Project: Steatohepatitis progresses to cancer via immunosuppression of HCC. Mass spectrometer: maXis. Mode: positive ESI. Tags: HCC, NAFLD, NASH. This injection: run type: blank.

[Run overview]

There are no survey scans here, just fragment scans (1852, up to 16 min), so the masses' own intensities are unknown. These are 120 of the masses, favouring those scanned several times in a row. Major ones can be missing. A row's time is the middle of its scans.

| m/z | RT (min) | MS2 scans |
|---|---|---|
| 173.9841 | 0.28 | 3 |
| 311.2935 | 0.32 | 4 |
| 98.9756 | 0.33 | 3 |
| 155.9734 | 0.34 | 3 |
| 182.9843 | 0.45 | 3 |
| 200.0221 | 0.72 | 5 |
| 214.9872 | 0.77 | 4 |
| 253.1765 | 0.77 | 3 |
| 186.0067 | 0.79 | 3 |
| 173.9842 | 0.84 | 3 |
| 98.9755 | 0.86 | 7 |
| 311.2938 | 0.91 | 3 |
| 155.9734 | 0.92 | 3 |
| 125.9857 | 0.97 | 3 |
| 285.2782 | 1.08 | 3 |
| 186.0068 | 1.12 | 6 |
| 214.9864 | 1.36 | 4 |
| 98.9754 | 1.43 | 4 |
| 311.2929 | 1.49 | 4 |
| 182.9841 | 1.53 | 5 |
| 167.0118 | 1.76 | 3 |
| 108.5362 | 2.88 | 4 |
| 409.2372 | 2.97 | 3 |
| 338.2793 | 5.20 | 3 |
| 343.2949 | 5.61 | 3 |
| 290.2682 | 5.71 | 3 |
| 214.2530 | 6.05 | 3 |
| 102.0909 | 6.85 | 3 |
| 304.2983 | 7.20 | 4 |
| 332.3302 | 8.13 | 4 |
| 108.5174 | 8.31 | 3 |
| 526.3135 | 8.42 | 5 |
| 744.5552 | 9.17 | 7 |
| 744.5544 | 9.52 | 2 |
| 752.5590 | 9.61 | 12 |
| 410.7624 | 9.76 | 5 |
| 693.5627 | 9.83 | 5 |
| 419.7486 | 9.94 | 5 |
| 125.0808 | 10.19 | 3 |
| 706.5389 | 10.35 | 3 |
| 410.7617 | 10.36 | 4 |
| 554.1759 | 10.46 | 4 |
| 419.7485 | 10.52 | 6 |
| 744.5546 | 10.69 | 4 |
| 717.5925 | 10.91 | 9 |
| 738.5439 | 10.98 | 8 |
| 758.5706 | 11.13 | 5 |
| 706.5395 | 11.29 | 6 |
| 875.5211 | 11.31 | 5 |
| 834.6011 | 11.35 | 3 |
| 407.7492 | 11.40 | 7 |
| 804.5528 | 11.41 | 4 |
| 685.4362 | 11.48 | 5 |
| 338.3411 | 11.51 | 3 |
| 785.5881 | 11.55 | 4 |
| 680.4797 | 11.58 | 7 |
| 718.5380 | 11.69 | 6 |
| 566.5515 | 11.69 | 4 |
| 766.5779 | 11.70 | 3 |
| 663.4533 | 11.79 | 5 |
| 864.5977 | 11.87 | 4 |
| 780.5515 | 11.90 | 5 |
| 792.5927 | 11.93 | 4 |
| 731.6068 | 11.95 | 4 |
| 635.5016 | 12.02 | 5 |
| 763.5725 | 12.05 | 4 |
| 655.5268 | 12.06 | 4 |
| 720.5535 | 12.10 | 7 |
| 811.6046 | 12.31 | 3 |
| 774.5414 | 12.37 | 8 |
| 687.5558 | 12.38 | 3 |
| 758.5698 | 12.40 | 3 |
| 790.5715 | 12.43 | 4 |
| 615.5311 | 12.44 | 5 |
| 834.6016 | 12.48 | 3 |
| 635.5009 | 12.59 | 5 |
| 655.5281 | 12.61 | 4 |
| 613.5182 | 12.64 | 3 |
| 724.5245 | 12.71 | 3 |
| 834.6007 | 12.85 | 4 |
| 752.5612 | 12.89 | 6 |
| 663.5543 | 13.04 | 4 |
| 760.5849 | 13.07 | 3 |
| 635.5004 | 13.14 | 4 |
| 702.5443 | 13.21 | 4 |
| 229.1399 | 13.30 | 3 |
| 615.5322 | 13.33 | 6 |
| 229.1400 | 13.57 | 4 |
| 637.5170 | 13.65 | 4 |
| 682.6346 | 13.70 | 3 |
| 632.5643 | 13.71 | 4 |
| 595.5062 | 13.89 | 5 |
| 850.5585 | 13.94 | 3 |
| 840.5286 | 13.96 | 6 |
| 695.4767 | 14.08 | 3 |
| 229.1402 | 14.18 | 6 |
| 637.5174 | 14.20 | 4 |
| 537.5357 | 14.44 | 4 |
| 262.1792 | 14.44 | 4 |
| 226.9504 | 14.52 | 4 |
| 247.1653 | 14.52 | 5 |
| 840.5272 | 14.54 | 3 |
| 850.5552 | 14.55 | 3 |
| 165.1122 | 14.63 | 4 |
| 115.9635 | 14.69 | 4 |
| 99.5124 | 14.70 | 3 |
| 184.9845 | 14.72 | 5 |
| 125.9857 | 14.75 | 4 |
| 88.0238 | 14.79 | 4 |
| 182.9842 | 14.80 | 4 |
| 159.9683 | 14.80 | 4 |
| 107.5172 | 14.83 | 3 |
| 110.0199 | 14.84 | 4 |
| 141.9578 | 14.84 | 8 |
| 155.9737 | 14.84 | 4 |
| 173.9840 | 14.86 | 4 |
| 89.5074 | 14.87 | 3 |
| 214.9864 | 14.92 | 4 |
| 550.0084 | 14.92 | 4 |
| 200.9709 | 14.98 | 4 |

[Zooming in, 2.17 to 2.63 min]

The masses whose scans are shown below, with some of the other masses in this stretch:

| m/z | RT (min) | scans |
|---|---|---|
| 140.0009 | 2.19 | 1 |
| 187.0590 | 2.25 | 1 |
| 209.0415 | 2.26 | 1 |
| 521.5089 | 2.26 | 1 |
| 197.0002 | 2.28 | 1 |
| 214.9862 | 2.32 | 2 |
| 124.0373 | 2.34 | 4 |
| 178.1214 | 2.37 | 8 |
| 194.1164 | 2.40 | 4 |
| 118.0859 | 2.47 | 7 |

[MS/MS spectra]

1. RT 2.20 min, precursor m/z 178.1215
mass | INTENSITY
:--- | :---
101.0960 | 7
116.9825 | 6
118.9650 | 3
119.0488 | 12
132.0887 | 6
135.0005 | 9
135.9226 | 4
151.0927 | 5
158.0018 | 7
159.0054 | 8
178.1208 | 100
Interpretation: The ion is C11H16NO+. A better scan would help confirm this.

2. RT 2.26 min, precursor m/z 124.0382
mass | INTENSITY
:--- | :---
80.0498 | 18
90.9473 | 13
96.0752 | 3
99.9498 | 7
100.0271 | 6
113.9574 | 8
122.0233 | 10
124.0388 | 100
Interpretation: The ion is C6H6NO2+. A better scan would help confirm this.

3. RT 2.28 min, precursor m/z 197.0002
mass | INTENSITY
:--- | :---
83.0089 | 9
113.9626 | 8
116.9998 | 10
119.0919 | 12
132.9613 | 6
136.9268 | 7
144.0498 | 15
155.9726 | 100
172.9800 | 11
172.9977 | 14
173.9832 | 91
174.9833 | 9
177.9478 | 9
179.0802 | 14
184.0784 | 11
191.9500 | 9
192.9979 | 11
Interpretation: Likely inorganic or metal-containing ion. Estimated probability 0.80.

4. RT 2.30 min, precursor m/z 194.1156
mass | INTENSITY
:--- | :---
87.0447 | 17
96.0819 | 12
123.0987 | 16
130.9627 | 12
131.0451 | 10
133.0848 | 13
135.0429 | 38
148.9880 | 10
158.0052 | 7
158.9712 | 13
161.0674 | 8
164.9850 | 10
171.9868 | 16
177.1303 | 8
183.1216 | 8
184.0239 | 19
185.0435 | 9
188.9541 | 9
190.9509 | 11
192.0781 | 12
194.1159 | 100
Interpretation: Best ion formula, uncertain: C11H16NO2+. A better scan would help confirm this.

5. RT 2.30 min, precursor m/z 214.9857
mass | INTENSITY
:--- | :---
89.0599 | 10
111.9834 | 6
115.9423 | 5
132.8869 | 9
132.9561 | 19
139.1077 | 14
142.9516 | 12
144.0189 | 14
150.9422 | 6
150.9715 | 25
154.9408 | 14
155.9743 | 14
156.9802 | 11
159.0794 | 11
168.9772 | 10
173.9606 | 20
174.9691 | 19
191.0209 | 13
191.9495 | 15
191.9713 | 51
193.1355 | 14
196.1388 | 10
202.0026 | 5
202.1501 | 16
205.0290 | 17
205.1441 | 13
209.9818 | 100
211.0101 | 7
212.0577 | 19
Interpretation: Likely inorganic or metal-containing ion. A better scan would help confirm this. Estimated probability 0.76.

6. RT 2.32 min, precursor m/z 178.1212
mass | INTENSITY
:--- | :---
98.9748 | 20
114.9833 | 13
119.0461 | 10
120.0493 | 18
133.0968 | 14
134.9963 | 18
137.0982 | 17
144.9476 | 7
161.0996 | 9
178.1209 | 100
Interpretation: Best ion formula, uncertain: C11H16NO+. A better scan would help confirm this.

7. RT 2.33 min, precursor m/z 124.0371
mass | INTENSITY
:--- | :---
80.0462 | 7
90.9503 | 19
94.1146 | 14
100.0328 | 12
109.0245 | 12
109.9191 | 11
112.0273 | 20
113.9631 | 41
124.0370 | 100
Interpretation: Likely inorganic or metal-containing ion. A better scan would help confirm this. Estimated probability 0.69.

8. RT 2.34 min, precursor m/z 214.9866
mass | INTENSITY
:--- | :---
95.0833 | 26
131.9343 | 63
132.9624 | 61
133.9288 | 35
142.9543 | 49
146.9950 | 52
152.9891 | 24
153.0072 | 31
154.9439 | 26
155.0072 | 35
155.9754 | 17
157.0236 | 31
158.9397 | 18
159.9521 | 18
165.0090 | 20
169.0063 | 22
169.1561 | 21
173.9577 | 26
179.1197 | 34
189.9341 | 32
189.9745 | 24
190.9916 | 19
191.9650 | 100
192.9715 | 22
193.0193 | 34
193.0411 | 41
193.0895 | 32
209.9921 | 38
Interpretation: Likely inorganic or metal-containing ion. A better scan would help confirm this. Estimated probability 0.69.

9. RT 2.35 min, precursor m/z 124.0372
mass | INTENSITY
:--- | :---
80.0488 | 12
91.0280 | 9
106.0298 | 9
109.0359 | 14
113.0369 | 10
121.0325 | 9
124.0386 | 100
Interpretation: Likely inorganic or metal-containing ion. A better scan would help confirm this. Estimated probability 0.69.

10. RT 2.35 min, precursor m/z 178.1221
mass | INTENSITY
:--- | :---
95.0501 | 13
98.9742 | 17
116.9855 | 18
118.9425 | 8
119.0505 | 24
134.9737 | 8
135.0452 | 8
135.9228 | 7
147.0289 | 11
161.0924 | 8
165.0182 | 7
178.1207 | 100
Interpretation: Best ion formula, uncertain: C11H16NO+.

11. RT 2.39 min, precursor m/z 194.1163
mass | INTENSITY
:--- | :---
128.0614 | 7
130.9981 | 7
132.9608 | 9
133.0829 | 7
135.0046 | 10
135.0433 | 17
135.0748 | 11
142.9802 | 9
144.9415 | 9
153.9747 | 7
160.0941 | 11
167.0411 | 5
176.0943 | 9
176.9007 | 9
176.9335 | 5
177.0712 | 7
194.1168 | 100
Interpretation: Best ion formula, uncertain: C11H16NO2+. A better scan would help confirm this.

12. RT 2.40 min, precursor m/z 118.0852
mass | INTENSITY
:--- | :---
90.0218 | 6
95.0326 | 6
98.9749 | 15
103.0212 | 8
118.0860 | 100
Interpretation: Best ion formula, uncertain: C5H12NO2+. May be an in-source fragment.

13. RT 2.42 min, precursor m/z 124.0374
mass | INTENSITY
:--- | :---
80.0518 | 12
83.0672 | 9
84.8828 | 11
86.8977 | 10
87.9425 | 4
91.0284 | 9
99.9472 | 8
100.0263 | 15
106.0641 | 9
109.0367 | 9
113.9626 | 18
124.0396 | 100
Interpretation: Likely inorganic or metal-containing ion. A better scan would help confirm this. Estimated probability 0.71.

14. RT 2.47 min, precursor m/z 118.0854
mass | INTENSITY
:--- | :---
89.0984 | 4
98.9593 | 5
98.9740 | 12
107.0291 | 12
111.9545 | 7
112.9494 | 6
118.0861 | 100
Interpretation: Best ion formula, uncertain: C5H12NO2+. A better scan would help confirm this.

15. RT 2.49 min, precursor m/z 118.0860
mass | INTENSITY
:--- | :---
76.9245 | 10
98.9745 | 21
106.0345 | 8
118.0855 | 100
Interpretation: Best ion formula, uncertain: C5H12NO2+.

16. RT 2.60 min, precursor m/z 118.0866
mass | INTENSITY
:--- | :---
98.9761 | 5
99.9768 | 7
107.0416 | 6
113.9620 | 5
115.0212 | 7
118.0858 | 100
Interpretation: Best ion formula, uncertain: C5H12NO2+. A better scan would help confirm this.

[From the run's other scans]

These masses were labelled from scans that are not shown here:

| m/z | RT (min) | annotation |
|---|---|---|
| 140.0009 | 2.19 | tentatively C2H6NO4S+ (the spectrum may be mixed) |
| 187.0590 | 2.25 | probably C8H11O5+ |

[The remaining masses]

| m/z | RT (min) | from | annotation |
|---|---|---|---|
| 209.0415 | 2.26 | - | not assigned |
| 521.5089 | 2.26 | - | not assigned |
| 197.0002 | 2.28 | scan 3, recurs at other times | probably an inorganic or metal-containing ion (perhaps background, or a peak's tail) |
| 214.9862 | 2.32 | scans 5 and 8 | probably an inorganic or metal-containing ion |
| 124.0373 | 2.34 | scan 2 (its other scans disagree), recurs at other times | probably C6H6NO2+ (perhaps background, or a peak's tail) |
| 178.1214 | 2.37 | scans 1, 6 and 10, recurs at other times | probably C11H16NO+ (perhaps background, or a peak's tail) |
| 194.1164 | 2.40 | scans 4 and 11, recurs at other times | tentatively C11H16NO2+ (perhaps background, or a peak's tail) |
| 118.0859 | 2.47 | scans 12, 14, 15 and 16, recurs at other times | tentatively C5H12NO2+ (perhaps background, or a peak's tail) |